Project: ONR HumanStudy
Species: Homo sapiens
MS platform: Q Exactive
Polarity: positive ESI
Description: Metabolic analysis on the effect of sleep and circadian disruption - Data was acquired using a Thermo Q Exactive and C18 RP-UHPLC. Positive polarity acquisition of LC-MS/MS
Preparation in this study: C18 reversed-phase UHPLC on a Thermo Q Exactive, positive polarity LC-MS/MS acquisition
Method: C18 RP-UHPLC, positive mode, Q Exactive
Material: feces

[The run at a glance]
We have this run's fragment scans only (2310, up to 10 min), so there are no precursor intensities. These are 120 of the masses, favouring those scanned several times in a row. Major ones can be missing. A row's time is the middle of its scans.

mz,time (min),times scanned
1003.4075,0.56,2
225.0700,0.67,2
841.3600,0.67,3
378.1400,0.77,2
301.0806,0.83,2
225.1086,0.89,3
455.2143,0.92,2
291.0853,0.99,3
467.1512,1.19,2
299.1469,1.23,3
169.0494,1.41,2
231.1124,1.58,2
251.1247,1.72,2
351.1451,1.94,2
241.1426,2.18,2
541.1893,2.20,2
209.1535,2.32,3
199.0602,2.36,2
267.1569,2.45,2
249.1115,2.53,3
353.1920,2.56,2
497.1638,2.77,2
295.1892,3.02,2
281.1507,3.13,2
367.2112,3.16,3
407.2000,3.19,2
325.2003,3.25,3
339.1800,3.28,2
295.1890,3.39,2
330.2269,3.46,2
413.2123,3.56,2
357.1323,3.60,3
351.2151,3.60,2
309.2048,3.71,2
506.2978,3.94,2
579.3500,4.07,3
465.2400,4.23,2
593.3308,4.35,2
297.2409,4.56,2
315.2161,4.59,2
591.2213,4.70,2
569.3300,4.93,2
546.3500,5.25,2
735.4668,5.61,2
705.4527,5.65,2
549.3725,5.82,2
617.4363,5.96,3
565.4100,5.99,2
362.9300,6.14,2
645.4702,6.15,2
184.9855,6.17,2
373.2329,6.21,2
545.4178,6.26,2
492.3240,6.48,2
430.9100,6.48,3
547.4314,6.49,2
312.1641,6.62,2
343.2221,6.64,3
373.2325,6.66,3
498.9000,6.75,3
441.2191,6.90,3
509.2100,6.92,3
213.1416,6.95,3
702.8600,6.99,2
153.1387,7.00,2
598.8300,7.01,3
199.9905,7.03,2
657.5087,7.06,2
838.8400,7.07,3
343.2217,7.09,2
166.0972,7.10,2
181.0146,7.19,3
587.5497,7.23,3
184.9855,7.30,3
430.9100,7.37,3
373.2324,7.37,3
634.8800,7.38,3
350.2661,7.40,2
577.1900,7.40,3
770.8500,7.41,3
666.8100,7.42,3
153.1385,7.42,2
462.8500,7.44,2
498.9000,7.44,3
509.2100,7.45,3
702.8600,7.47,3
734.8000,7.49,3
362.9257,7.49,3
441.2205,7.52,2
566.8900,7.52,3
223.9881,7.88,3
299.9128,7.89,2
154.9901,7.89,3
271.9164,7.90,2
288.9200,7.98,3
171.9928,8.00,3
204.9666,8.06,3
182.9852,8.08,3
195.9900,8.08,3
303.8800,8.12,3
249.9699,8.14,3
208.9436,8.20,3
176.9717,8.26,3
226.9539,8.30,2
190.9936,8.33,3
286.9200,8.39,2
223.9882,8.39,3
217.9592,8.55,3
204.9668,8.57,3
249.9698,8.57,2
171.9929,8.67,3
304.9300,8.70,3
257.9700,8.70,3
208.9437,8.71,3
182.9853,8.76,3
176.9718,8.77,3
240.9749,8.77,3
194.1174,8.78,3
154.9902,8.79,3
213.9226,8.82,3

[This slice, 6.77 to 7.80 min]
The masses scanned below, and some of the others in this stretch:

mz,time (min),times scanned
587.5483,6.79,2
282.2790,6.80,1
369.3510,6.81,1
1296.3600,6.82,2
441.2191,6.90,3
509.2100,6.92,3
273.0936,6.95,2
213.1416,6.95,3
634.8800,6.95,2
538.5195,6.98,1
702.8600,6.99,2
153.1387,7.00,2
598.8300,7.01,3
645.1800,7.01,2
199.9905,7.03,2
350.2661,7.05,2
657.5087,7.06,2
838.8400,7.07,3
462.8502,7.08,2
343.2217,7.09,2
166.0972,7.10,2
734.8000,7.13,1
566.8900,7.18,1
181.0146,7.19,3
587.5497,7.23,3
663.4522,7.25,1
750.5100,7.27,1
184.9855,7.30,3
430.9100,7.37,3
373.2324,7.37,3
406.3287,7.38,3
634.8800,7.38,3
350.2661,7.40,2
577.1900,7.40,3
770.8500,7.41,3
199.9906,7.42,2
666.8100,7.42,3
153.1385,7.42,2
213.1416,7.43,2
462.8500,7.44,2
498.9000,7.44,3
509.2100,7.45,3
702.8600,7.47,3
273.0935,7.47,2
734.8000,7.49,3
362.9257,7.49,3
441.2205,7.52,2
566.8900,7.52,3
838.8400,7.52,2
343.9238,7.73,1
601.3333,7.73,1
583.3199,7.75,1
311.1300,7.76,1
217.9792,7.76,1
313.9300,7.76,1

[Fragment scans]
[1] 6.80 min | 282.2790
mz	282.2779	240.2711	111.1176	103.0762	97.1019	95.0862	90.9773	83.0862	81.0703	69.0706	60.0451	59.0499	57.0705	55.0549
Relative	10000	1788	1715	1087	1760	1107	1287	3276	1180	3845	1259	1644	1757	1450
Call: The ion is C18H36NO+. Estimated probability 1.00.
Chance of each structure:
CCCCCCC=CCCCCCCCCNC(C)=O as [M+H]+ (in silico) 8%
N-[(2S,3R)-3-hydroxyhexadecan-2-yl]acetamide, CCCCCCCCCCCCCC(O)C(C)NC(C)=O as [M+H-H2O]+ 4%
other 88%
Peaks:
282.2779 C18H36NO+ (precursor)
111.1176 C8H15+ loss of C10H21NO
97.1019 C7H13+ loss of C11H23NO
95.0862 C7H11+ loss of C11H25NO
83.0862 C6H11+ loss of C12H25NO
81.0703 C6H9+
69.0706 C5H9+
60.0451 C2H6NO+
59.0499 C3H7O+
57.0705 C4H9+
55.0549 C4H7+

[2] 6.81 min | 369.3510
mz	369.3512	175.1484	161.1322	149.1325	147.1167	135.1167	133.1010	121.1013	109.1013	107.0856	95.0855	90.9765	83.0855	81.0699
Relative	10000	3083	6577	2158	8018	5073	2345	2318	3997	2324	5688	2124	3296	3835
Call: The ion is C27H45+. Estimated probability 1.00. Class: Steroids and steroid derivatives.
Peaks:
369.3512 C27H45+ (precursor)
175.1484 C13H19+ loss of C14H26
161.1322 C12H17+
149.1325 C11H17+
147.1167 C11H15+
135.1167 C10H15+
133.1010 C10H13+
121.1013 C9H13+
109.1013 C8H13+
107.0856 C8H11+
95.0855 C7H11+
83.0855 C6H11+
81.0699 C6H9+

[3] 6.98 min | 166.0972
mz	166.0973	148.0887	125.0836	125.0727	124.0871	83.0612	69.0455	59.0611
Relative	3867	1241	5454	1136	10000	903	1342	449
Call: Likely formula C8H11N3O ([M+H]+, ion C8H12N3O+). Estimated probability 0.88.
Chance of each structure for C8H11N3O [M+H]+:
N-(2,5-dimethylpyrimidin-4-yl)acetamide, CC(=O)Nc1nc(C)ncc1C (in silico) 9%
CC(=O)Nc1cnc(C)nc1C (in silico) 4%
CC(=O)Nc1nc(C)cnc1C (in silico) 4%
other 83%
Peaks:
166.0973 C8H12N3O+ (precursor)
124.0871 C6H10N3+ loss of C2H2O
83.0612 C4H7N2+ loss of C4H5NO
69.0455 C3H5N2+ loss of C5H7NO
59.0611 C2H7N2+ loss of C6H5NO

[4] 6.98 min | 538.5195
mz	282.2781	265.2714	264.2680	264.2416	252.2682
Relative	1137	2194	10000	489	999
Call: Fragments are those of a ceramide. Mass fits Cer 18:1;O2/16:0, C34H67NO3, as [M+H]+.
Peaks:
282.2781 C18H36NO+
264.2680 C18H34N+
252.2682 C17H34N+

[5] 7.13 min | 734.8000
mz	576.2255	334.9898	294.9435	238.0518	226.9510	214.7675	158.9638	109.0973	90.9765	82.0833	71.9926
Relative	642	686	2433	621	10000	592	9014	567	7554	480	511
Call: Reads as salt cluster ion (C8H4O10Cl2F12Na6K+). Estimated probability 0.60.

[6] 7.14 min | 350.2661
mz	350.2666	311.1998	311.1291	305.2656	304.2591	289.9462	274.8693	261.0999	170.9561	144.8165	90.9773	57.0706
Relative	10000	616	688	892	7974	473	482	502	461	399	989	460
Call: Best ion formula, uncertain: C19H37NNaO3+. Another ion of the same compound would help confirm this. Estimated probability 0.55.
Peaks:
350.2666 C19H37NNaO3+ (precursor)
304.2591 C18H35NNaO+ loss of CH2O2
57.0706 C4H9+

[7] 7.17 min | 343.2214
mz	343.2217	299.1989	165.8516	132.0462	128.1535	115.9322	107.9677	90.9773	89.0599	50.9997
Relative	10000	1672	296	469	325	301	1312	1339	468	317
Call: Best ion formula, uncertain: C20H32NaO3+. This scan alone may not settle the call.

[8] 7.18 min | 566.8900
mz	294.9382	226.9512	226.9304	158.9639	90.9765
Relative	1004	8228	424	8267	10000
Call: Likely salt cluster ion. Estimated probability 0.80.

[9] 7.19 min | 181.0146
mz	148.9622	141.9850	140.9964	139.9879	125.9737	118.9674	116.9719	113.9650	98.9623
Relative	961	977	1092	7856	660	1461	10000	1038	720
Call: Likely inorganic or metal-containing ion. Estimated probability 0.80.

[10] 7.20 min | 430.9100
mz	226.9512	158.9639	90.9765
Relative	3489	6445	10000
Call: Likely salt cluster ion. Estimated probability 0.80.

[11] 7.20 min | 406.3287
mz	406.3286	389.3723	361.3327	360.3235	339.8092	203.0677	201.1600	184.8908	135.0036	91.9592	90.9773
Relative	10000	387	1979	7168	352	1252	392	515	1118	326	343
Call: [M+H]+ of C25H43NO3; a weak lead is 2-(hexadecylamino)-3-(4-hydroxyphenyl)propanoic acid, CCCCCCCCCCCCCCCCNC(Cc1ccc(O)cc1)C(=O)O or something close to it. This scan alone may not settle the call. Estimated probability 0.63.
Chance of each structure for C25H43NO3 [M+H]+:
2-(hexadecylamino)-3-(4-hydroxyphenyl)propanoic acid, CCCCCCCCCCCCCCCCNC(Cc1ccc(O)cc1)C(=O)O 41%
2-amino-3-(4-hexadecoxyphenyl)propanoic acid, CCCCCCCCCCCCCCCCOc1ccc(CC(N)C(=O)O)cc1 3%
other 56%
Peaks:
406.3286 C25H44NO3+ (precursor)
361.3327 C24H43NO+•
360.3235 C24H42NO+ loss of CH2O2

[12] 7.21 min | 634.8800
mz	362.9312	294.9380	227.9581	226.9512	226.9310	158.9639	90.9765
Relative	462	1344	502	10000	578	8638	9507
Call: Likely salt cluster ion. Estimated probability 0.80.

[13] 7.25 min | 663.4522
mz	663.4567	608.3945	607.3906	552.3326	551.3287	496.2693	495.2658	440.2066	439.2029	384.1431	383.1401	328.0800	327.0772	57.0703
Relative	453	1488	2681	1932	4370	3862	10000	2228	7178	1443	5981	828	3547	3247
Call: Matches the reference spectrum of Tris(2,4-di-tert-butylphenyl)phosphate. Formula C42H63O4P, ion [M+H]+, structure CC(C)(C)c1ccc(OP(=O)(Oc2ccc(C(C)(C)C)cc2C(C)(C)C)Oc2ccc(C(C)(C)C)cc2C(C)(C)C)c(C(C)(C)C)c1. Stereochemistry is not determined.
Peaks:
663.4567 C42H64O4P+ (precursor)
608.3945 C38H57O4P+•
607.3906 C38H56O4P+ loss of C4H8
551.3287 C34H48O4P+ loss of C8H16
495.2658 C30H40O4P+ loss of C12H24
439.2029 C26H32O4P+
383.1401 C22H24O4P+
327.0772 C18H16O4P+

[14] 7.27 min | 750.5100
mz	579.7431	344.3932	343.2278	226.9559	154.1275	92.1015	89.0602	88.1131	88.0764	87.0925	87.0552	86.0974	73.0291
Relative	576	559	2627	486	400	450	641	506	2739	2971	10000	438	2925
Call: Low-mass fragments fit 89.0602 C4H9O2+, 88.1131 C5H14N+, 88.0764 C4H10NO+, 87.0925 C4H11N2+, 87.0552 C3H7N2O+, 73.0291 C3H5O2+.

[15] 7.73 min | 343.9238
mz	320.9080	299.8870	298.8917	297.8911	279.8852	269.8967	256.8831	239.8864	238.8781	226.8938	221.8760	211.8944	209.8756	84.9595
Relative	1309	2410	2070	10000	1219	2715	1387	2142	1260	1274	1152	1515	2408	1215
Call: Likely inorganic or metal-containing ion. Estimated probability 0.80.

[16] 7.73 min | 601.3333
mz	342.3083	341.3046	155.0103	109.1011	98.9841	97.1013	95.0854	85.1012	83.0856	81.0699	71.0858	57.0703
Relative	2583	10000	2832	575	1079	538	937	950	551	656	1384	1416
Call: Probably LPI 18:0, C27H53O12P, as [M+H]+. Estimated probability 0.73.
Peaks:
341.3046 C21H41O3+
155.0103 C3H8O5P+
109.1011 C8H13+
98.9841 H4O4P+
97.1013 C7H13+
95.0854 C7H11+
85.1012 C6H13+
83.0856 C6H11+
81.0699 C6H9+
71.0858 C5H11+
57.0703 C4H9+

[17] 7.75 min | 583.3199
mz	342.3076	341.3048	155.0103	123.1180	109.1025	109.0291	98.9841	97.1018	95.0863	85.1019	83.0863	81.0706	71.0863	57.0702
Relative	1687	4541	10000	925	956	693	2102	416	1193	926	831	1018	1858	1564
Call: Comes out with scan 16, and the two masses fit one molecule, C27H53O12P, as [M+H]+ there and [M+H-H2O]+ here. Probably LPI 18:0, C27H53O12P, as [M+H-H2O]+. Estimated probability 0.70.
Peaks:
341.3048 C21H41O3+
155.0103 C3H8O5P+
109.0291 C6H5O2+
98.9841 H4O4P+
97.1018 C7H13+
95.0863 C7H11+
85.1019 C6H13+
83.0863 C6H11+
81.0706 C6H9+
71.0863 C5H11+
57.0702 C4H9+

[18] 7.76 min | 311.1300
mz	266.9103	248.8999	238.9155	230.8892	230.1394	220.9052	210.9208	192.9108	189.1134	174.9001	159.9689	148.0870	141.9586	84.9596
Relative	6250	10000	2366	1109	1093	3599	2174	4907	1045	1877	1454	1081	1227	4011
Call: Unassigned.

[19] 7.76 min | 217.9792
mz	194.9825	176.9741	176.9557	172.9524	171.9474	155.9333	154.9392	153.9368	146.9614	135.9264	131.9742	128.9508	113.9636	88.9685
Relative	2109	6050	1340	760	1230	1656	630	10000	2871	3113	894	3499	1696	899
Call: Likely inorganic or metal-containing ion. Estimated probability 0.80.

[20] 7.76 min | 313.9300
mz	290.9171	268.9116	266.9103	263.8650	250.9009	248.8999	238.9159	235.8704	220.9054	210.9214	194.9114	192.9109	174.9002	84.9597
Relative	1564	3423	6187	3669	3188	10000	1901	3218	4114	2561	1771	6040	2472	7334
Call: Likely inorganic or metal-containing ion. Estimated probability 0.80.

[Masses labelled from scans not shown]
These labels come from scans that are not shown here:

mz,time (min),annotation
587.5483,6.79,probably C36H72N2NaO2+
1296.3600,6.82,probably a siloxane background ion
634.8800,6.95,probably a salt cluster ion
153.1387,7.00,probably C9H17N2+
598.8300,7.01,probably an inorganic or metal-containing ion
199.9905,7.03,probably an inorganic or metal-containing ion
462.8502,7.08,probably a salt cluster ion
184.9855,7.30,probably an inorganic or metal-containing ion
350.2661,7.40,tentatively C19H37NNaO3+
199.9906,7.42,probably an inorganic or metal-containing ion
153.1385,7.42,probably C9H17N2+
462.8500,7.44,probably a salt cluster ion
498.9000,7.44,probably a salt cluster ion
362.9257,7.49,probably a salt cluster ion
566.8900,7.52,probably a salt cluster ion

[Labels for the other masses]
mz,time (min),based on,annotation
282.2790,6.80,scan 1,C18H36NO+
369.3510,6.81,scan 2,C27H45+
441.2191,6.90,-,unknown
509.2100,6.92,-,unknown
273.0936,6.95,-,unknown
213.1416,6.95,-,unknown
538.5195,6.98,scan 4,"Cer 18:1;O2/16:0, C34H67NO3 [M+H]+"
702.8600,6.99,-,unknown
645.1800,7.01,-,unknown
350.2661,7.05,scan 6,tentatively C19H37NNaO3+
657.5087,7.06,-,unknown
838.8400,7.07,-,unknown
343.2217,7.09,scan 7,tentatively C20H32NaO3+
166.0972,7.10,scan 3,probably C8H11N3O [M+H]+
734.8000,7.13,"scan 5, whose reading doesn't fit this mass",unknown
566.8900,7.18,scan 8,probably a salt cluster ion
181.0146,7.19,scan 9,probably an inorganic or metal-containing ion
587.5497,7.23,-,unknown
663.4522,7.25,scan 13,"putatively Tris(2,4-di-tert-butylphenyl)phosphate, C42H63O4P [M+H]+, usually a lab contaminant"
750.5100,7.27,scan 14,unknown
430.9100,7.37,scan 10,probably a salt cluster ion
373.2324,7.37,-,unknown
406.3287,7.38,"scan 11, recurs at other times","tentatively 2-(hexadecylamino)-3-(4-hydroxyphenyl)propanoic acid or an isomer, C25H43NO3 [M+H]+ (perhaps background, or a peak's tail)"
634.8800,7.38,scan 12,probably a salt cluster ion
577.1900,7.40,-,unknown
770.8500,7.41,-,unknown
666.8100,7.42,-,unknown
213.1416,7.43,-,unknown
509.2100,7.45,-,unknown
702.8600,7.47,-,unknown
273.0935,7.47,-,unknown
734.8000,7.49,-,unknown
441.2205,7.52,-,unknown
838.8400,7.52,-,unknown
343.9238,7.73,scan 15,probably an inorganic or metal-containing ion
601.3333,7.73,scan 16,"likely LPI 18:0, C27H53O12P [M+H]+"
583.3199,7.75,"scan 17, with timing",probably [M+H-H2O]+ of the molecule that gives 601.3333 (likely LPI 18:0)
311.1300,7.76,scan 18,unknown
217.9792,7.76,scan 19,probably an inorganic or metal-containing ion
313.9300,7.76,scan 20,probably an inorganic or metal-containing ion

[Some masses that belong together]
- At 7.73 min, 2 masses probably come from one molecule, likely LPI 18:0 (C27H53O12P): 601.3333 [M+H]+ and 583.3199 [M+H-H2O]+.